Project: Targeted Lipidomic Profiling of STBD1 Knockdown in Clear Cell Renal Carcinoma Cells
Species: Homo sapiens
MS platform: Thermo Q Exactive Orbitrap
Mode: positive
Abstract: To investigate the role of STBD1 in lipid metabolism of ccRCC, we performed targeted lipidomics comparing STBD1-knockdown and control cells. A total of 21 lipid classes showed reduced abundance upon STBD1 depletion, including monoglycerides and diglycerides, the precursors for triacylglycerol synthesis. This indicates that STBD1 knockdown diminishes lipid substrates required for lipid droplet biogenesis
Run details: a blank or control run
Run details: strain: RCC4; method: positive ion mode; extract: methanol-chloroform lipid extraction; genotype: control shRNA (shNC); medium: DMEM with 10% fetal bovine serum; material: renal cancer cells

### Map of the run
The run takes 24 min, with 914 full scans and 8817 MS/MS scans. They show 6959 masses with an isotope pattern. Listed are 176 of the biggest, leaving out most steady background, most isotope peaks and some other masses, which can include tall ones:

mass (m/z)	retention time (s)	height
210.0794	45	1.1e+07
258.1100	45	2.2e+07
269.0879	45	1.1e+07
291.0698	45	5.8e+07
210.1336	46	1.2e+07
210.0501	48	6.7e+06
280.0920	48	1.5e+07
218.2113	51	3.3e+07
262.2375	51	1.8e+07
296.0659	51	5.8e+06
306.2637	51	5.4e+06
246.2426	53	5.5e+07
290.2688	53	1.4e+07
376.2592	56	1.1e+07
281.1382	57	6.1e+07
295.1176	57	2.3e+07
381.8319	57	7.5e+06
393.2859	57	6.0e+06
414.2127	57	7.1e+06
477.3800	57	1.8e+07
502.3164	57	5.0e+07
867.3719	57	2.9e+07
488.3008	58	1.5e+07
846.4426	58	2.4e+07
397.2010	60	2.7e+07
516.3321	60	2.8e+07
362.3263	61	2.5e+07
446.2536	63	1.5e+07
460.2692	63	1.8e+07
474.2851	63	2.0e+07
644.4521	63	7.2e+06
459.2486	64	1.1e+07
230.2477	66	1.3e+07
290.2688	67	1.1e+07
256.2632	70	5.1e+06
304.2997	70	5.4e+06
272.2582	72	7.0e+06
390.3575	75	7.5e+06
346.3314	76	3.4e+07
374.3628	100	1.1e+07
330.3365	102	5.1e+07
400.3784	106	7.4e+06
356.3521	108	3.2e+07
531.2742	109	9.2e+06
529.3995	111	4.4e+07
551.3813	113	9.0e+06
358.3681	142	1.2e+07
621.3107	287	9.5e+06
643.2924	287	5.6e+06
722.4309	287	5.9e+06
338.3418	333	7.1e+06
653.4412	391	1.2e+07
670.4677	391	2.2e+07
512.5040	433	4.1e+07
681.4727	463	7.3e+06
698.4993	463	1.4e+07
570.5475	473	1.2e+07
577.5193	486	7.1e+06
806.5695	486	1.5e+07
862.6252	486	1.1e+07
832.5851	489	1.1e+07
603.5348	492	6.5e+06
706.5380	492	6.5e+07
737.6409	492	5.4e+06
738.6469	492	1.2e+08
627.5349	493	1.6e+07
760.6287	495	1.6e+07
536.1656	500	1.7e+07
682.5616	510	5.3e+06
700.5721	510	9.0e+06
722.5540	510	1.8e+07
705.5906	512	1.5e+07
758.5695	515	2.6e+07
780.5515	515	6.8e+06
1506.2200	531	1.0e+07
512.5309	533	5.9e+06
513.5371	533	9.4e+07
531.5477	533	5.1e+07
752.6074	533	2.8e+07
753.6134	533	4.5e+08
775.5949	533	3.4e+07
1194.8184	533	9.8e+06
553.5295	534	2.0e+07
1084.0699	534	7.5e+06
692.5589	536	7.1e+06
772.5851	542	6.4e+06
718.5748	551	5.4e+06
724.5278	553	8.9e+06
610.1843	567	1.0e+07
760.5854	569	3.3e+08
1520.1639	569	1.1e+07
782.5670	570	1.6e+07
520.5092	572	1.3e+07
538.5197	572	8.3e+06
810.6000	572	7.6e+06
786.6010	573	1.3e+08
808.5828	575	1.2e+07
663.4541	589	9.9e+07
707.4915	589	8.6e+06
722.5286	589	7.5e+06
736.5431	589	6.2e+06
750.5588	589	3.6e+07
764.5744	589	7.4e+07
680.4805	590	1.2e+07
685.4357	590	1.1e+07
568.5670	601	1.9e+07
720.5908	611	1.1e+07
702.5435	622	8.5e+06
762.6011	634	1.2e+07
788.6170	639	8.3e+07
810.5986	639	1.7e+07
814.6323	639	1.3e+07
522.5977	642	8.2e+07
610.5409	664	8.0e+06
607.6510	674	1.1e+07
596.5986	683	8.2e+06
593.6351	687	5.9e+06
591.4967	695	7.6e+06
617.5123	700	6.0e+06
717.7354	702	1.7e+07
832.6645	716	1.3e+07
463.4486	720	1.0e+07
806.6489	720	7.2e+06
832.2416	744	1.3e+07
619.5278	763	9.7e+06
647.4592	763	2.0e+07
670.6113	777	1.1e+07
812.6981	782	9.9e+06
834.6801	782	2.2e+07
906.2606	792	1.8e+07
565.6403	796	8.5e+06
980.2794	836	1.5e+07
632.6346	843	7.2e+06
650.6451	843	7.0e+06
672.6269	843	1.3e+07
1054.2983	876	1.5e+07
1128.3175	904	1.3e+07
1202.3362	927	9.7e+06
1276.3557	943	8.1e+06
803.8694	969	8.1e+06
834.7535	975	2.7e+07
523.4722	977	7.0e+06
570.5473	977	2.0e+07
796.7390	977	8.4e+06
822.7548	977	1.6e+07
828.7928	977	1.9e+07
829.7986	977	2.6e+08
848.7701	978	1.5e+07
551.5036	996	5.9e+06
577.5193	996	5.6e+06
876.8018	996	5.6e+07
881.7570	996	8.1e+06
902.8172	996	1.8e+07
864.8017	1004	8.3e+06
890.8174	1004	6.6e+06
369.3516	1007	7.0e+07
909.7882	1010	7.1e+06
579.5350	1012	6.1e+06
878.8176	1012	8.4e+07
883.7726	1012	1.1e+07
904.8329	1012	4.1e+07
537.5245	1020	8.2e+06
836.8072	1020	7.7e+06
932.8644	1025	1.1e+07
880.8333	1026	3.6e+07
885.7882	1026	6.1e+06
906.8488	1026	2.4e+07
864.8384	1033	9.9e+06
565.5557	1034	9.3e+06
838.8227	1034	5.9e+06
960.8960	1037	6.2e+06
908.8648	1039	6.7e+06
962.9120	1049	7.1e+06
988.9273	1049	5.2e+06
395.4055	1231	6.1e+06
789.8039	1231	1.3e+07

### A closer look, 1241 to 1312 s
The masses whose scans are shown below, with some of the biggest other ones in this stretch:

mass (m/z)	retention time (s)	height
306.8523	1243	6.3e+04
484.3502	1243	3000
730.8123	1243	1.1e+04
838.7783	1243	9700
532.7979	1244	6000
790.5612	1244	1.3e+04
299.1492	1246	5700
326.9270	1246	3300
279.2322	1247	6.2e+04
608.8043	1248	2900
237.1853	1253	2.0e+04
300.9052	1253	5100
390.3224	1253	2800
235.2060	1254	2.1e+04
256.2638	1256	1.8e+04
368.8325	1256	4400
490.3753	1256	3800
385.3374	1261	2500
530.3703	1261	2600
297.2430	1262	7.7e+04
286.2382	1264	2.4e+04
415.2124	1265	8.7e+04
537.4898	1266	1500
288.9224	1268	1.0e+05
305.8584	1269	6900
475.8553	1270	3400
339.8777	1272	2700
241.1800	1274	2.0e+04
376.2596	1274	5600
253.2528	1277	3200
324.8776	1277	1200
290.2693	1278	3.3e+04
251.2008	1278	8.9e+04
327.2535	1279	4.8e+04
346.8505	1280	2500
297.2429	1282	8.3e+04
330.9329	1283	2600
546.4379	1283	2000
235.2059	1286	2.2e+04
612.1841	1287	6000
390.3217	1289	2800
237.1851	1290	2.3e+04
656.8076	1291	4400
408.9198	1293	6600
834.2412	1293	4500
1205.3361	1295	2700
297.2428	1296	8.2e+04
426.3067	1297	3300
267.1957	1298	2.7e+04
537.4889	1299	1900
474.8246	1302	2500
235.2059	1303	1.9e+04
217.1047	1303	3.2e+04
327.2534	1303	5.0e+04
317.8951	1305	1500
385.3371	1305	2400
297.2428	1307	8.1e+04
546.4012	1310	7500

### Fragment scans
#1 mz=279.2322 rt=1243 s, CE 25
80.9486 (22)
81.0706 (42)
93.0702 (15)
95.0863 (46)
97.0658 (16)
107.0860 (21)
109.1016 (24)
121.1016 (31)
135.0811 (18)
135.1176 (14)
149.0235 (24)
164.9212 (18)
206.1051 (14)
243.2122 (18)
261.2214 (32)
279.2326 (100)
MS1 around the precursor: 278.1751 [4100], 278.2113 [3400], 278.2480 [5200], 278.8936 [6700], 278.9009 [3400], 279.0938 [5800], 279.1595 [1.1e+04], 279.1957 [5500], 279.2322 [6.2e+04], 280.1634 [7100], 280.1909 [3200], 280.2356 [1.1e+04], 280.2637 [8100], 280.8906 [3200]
Ion formula C18H31O2+; adduct and structure open.
Peak formulas, by exact mass:
81.0706 = C6H9+
93.0702 = C7H9+
95.0863 = C7H11+
97.0658 = C6H9O+
107.0860 = C8H11+
109.1016 = C8H13+
121.1016 = C9H13+
135.0811 = C9H11O+
135.1176 = C10H15+
243.2122 = C18H27+
279.2326 = C18H31O2+ precursor

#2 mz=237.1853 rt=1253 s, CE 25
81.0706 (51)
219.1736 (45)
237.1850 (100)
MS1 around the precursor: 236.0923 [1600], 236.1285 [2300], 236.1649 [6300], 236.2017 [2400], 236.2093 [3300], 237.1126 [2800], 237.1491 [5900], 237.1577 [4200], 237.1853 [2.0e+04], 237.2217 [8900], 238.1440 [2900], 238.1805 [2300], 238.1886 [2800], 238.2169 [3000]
Ion formula C15H25O2+; adduct and structure open.
Peak formulas, by exact mass:
81.0706 = C6H9+
237.1850 = C15H25O2+ precursor

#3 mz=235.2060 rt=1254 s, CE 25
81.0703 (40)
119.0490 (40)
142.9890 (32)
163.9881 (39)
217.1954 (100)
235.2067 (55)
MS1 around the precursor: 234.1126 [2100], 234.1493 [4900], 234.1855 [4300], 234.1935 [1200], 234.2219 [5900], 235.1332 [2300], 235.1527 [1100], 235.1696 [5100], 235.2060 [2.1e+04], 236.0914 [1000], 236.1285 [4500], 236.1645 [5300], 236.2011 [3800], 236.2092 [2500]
Best ion formula, uncertain: C16H27O+.
Candidates for C16H26O [M+H]+, with the chance of each:
C=C1C2CC(CC2C2CCCC(O)C2)C1(C)C (0.27)
4-(1-adamantyl)cyclohexan-1-ol, OC1CCC(C23CC4CC(CC(C4)C2)C3)CC1 (0.04)
2-butyl-4-prop-2-enyl-1-oxaspiro[4.5]dec-3-ene, C=CCC1=CC(CCCC)OC12CCCCC2 (0.04)
none of these (0.65)
Peak formulas, by exact mass:
81.0703 = C6H9+
217.1954 = C16H25+
235.2067 = C16H27O+ precursor

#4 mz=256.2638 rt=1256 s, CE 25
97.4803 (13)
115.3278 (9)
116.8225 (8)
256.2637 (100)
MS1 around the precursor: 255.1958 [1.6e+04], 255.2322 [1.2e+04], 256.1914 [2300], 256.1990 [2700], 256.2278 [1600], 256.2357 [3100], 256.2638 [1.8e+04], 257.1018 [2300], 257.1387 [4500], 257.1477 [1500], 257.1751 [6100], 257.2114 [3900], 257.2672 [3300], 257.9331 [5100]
Best ion formula, uncertain: C16H34NO+. This ion alone may not settle the call.

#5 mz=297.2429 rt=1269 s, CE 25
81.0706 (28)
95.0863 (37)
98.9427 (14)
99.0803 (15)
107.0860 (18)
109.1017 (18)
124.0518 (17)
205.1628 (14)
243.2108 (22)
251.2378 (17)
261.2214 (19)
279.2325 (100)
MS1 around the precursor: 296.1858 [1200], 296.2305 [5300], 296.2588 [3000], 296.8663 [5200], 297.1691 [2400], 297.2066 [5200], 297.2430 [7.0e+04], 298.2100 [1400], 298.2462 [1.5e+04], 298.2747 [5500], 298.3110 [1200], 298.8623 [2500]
Ion formula C18H33O3+; adduct and structure open.
Peak formulas, by exact mass:
81.0706 = C6H9+
95.0863 = C7H11+
99.0803 = C6H11O+
107.0860 = C8H11+
109.1017 = C8H13+
124.0518 = C7H8O2+•
251.2378 = C17H31O+
279.2325 = C18H31O2+

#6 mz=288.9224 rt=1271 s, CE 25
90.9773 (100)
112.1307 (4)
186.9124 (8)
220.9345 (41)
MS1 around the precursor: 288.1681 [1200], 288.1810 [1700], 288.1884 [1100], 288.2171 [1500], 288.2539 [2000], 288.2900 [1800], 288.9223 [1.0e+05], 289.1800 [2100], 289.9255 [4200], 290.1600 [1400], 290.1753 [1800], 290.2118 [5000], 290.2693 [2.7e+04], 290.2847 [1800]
Reads as inorganic or metal-containing ion.

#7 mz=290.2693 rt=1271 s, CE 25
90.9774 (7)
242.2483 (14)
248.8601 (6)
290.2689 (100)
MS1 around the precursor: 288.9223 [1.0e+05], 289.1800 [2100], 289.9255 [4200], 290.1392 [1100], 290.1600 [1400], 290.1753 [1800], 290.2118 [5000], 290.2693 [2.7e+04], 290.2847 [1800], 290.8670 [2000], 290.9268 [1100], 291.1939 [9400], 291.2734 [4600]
Ion formula C16H36NO3+; adduct and structure open.
Candidates for C16H32O3 [M+NH4]+, with the chance of each:
16-hydroxypalmitic acid, O=C(O)CCCCCCCCCCCCCCCO (0.10)
none of these (0.90)
Peak formulas, by exact mass:
242.2483 = C15H32NO+
290.2689 = C16H36NO3+ precursor

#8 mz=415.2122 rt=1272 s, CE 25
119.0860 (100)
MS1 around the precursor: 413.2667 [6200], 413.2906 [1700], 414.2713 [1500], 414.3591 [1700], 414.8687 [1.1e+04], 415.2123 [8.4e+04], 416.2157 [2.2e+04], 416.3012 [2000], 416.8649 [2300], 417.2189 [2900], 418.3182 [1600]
Best ion formula, uncertain: C24H31O6+.
Candidates for C24H32O7 [M+H-H2O]+, with the chance of each:
Schizandrin, COc1cc2c(c(OC)c1OC)-c1c(cc(OC)c(OC)c1OC)CC(C)(O)C(C)C2 (0.33)
none of these (0.67)
Peak formulas, by exact mass:
119.0860 = C9H11+

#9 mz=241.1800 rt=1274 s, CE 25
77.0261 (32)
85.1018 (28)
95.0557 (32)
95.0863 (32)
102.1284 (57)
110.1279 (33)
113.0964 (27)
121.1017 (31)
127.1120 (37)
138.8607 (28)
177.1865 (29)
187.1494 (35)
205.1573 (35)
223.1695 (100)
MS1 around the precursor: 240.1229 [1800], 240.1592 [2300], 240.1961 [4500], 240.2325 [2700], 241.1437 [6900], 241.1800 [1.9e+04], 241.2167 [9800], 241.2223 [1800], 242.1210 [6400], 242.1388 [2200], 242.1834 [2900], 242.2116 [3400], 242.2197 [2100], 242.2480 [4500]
Best ion formula, uncertain: C14H25O3+. The spectrum may be mixed.
Candidates for C14H24O3 [M+H]+, with the chance of each:
10-hydroxy-14-methyl-1-oxacyclotetradec-8-en-2-one, CC1CCCC(O)C=CCCCCCC(=O)O1 (0.08)
11-hydroxy-1-oxacyclopentadec-12-en-2-one, O=C1CCCCCCCCC(O)C=CCCO1 (0.04)
none of these (0.88)
Peak formulas, by exact mass:
85.1018 = C6H13+
95.0863 = C7H11+
113.0964 = C7H13O+
121.1017 = C9H13+
127.1120 = C8H15O+
187.1494 = C14H19+
223.1695 = C14H23O2+

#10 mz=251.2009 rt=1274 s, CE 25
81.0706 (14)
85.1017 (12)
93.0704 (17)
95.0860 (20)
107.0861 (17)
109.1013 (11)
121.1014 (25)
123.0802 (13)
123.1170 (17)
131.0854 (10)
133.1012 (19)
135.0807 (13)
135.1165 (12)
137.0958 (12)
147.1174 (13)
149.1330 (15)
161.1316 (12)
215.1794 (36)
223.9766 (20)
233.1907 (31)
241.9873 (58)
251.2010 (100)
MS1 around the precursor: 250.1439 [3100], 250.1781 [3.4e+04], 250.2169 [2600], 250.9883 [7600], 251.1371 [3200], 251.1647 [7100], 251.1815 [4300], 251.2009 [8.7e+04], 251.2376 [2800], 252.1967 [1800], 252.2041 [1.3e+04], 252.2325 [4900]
Ion formula C16H27O2+; adduct and structure open.
Peak formulas, by exact mass:
81.0706 = C6H9+
85.1017 = C6H13+
93.0704 = C7H9+
95.0860 = C7H11+
107.0861 = C8H11+
109.1013 = C8H13+
121.1014 = C9H13+
123.0802 = C8H11O+
123.1170 = C9H15+
131.0854 = C10H11+
133.1012 = C10H13+
135.0807 = C9H11O+
135.1165 = C10H15+
147.1174 = C11H15+
149.1330 = C11H17+
233.1907 = C16H25O+
251.2010 = C16H27O2+ precursor

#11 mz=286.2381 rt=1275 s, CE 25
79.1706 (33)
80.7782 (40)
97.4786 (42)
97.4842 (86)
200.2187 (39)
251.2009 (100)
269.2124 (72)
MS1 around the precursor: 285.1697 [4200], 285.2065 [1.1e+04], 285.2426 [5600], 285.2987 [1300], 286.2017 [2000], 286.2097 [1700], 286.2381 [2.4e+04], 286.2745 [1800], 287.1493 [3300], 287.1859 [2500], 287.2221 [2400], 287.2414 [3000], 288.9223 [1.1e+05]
Ion formula C16H32NO3+; adduct and structure open. Much of the strong signal is not assigned to this ion.

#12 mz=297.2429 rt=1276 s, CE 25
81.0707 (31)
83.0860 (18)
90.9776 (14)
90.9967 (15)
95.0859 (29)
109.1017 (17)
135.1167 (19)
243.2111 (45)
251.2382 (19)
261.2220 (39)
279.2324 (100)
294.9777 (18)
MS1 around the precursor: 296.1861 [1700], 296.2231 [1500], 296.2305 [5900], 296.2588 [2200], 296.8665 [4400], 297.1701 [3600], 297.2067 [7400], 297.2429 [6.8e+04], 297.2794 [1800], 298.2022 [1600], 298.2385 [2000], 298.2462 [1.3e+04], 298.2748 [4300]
Ion formula C18H33O3+; adduct and structure open.
Peak formulas, by exact mass:
81.0707 = C6H9+
83.0860 = C6H11+
95.0859 = C7H11+
109.1017 = C8H13+
135.1167 = C10H15+
243.2111 = C18H27+
251.2382 = C17H31O+
261.2220 = C18H29O+
279.2324 = C18H31O2+

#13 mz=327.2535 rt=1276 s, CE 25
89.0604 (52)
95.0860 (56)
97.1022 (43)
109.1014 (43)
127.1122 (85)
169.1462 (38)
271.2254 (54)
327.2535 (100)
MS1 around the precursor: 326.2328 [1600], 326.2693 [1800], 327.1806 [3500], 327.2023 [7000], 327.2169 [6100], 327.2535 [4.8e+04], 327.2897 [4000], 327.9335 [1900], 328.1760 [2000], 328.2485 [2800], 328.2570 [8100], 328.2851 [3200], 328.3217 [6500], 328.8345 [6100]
Ion formula C19H35O4+; adduct and structure open.
Peak formulas, by exact mass:
95.0860 = C7H11+
97.1022 = C7H13+
109.1014 = C8H13+
127.1122 = C8H15O+
327.2535 = C19H35O4+ precursor

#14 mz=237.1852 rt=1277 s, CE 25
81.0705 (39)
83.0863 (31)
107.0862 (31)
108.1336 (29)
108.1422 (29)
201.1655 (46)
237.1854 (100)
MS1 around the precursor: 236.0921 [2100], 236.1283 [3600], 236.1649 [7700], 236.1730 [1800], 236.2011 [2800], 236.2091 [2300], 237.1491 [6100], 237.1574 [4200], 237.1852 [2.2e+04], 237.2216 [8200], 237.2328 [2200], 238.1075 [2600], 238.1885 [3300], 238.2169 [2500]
Ion formula C15H25O2+; adduct and structure open.
Peak formulas, by exact mass:
81.0705 = C6H9+
83.0863 = C6H11+
107.0862 = C8H11+
201.1655 = C15H21+
237.1854 = C15H25O2+ precursor

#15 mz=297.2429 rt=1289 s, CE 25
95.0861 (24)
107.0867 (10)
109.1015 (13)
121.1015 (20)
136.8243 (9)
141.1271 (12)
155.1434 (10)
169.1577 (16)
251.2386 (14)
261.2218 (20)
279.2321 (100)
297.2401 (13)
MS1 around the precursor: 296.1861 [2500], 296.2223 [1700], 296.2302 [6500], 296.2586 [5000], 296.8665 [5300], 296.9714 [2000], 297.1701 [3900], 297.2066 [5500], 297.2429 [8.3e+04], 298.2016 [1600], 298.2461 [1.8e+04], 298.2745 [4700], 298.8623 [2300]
Ion formula C18H33O3+; adduct and structure open.

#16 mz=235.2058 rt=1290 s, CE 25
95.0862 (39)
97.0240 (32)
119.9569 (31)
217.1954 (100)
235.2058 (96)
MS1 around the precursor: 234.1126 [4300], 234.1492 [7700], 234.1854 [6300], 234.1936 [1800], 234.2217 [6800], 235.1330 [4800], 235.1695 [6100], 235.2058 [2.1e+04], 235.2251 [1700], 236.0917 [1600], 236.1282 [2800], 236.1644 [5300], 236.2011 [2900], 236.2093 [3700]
Ion formula C16H27O+; adduct and structure open.
Candidates for C16H26O [M+H]+, with the chance of each:
C=C1C2CC(CC2C2CCCC(O)C2)C1(C)C (0.35)
2-butyl-4-prop-2-enyl-1-oxaspiro[4.5]dec-3-ene, C=CCC1=CC(CCCC)OC12CCCCC2 (0.14)
CC12CCCC3CC1C1(CCCC1)C(O)C32C (0.05)
none of these (0.46)
Peak formulas, by exact mass:
95.0862 = C7H11+
217.1954 = C16H25+
235.2058 = C16H27O+ precursor

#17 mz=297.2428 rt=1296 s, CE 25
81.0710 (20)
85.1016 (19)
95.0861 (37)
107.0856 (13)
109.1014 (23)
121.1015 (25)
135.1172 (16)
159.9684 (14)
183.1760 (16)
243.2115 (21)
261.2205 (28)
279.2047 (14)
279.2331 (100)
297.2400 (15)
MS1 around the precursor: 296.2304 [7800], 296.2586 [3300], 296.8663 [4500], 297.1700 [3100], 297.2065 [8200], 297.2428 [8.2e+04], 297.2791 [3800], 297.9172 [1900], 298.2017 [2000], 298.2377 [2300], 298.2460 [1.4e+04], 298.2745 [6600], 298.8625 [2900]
Ion formula C18H33O3+; adduct and structure open.
Peak formulas, by exact mass:
81.0710 = C6H9+
85.1016 = C6H13+
95.0861 = C7H11+
107.0856 = C8H11+
109.1014 = C8H13+
121.1015 = C9H13+
135.1172 = C10H15+
183.1760 = C12H23O+
243.2115 = C18H27+
279.2331 = C18H31O2+

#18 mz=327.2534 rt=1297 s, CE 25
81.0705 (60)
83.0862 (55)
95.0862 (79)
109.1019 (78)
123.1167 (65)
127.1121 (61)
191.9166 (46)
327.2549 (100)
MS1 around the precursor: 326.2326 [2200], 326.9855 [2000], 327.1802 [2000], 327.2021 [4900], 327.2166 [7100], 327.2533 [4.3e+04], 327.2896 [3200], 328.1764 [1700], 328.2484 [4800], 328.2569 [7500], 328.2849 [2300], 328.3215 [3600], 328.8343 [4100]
Ion formula C19H35O4+; adduct and structure open.
Candidates for C19H36O5 [M+H-H2O]+, with the chance of each:
bempedoic acid, CC(C)(CCCCCC(O)CCCCCC(C)(C)C(=O)O)C(=O)O (0.10)
none of these (0.90)
Peak formulas, by exact mass:
81.0705 = C6H9+
83.0862 = C6H11+
95.0862 = C7H11+
109.1019 = C8H13+
123.1167 = C9H15+
127.1121 = C8H15O+
327.2549 = C19H35O4+ precursor

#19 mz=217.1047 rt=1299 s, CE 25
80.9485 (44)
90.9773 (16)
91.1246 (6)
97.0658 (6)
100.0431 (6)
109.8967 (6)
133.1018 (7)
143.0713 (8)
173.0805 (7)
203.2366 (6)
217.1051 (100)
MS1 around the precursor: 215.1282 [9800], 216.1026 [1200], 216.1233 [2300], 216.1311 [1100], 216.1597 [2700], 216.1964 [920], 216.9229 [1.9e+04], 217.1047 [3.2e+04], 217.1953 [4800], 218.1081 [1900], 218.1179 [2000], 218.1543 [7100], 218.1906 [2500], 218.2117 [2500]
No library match. No confident formula. By mass alone: 133.1018 C10H13+.

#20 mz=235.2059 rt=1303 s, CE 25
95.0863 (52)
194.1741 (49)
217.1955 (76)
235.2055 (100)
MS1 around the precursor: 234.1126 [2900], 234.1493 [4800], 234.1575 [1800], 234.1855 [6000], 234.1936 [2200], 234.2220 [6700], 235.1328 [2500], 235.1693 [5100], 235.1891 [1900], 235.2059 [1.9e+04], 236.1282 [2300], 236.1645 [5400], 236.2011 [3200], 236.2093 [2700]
Ion formula C16H27O+; adduct and structure open.
Candidates for C16H26O [M+H]+, with the chance of each:
2-butyl-4-prop-2-enyl-1-oxaspiro[4.5]dec-3-ene, C=CCC1=CC(CCCC)OC12CCCCC2 (0.27)
C=C1C2CC(CC2C2CCCC(O)C2)C1(C)C (0.09)
CC12CCCC3CC1C1(CCCC1)C(O)C32C (0.06)
none of these (0.58)
Peak formulas, by exact mass:
95.0863 = C7H11+
217.1955 = C16H25+
235.2055 = C16H27O+ precursor

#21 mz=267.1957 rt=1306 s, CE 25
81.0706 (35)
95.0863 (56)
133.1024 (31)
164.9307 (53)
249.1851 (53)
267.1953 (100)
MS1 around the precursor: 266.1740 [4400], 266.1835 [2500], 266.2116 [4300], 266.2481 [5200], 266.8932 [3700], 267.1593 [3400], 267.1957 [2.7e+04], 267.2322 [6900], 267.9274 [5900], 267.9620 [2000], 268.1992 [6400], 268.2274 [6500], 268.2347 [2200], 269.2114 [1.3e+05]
Ion formula C16H27O3+; adduct and structure open.
Candidates for C16H26O3 [M+H]+, with the chance of each:
Malfilanol B, COC(=O)C1=CC2CC(C)(C)CCC(C)(O)C2CC1 (0.12)
CC1CCC2C(C)C(C)OC3OC4(C)CCC1C32O4 (0.05)
COC(=O)C1=CC2C(C(C)CO)CCC(C)C2CC1 (0.03)
none of these (0.80)
Peak formulas, by exact mass:
81.0706 = C6H9+
95.0863 = C7H11+
133.1024 = C10H13+
267.1953 = C16H27O3+ precursor

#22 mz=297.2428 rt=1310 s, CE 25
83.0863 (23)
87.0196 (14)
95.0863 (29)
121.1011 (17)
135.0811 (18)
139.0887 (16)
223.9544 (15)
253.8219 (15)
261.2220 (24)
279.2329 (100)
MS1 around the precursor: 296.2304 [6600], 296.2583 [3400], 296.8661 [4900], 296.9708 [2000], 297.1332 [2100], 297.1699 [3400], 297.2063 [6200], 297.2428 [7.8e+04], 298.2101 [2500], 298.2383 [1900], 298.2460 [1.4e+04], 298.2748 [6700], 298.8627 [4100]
Ion formula C18H33O3+; adduct and structure open.
Peak formulas, by exact mass:
83.0863 = C6H11+
95.0863 = C7H11+
121.1011 = C9H13+
135.0811 = C9H11O+
261.2220 = C18H29O+
279.2329 = C18H31O2+

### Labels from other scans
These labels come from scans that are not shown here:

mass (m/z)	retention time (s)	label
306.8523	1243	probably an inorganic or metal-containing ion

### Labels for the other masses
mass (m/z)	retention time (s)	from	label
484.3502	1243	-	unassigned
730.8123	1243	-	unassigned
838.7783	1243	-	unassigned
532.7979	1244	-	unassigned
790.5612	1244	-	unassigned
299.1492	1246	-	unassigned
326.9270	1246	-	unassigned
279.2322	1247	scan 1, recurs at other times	C18H31O2+ (perhaps background, or a peak's tail)
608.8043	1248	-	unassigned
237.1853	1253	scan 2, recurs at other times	C15H25O2+ (perhaps background, or a peak's tail)
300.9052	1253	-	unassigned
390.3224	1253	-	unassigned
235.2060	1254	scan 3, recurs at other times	tentatively C16H27O+ (perhaps background, or a peak's tail)
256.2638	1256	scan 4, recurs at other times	tentatively C16H34NO+ (perhaps background, or a peak's tail)
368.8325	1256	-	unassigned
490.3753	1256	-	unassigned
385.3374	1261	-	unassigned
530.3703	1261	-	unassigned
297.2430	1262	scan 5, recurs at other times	C18H33O3+ (perhaps background, or a peak's tail)
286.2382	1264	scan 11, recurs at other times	probably C16H32NO3+ (the spectrum may be mixed) (perhaps background, or a peak's tail)
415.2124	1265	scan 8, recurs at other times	tentatively C24H31O6+ (perhaps background, or a peak's tail)
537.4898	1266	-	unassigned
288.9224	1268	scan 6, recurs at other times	probably an inorganic or metal-containing ion (perhaps background, or a peak's tail)
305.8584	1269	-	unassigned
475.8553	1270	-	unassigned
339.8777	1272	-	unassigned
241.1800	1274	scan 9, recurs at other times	tentatively C14H25O3+ (the spectrum may be mixed) (perhaps background, or a peak's tail)
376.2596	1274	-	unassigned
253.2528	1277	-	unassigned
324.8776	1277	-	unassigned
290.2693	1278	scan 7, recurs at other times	C16H36NO3+ (perhaps background, or a peak's tail)
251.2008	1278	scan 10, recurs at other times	C16H27O2+ (perhaps background, or a peak's tail)
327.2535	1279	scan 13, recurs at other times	C19H35O4+ (perhaps background, or a peak's tail)
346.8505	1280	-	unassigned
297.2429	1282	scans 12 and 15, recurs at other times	C18H33O3+ (perhaps background, or a peak's tail)
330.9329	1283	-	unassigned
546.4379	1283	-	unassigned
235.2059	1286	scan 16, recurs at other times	C16H27O+ (perhaps background, or a peak's tail)
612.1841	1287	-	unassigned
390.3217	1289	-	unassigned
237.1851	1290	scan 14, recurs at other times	C15H25O2+ (perhaps background, or a peak's tail)
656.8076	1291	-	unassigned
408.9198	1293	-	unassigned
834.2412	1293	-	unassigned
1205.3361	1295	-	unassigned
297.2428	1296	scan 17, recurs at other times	C18H33O3+ (perhaps background, or a peak's tail)
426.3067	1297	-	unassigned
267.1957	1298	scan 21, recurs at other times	C16H27O3+ (perhaps background, or a peak's tail)
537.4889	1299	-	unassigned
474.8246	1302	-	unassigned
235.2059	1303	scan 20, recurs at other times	C16H27O+ (perhaps background, or a peak's tail)
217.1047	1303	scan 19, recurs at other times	unassigned (perhaps background, or a peak's tail)
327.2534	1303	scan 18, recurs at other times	C19H35O4+ (perhaps background, or a peak's tail)
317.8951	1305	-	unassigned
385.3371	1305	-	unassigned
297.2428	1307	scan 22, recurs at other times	C18H33O3+ (perhaps background, or a peak's tail)
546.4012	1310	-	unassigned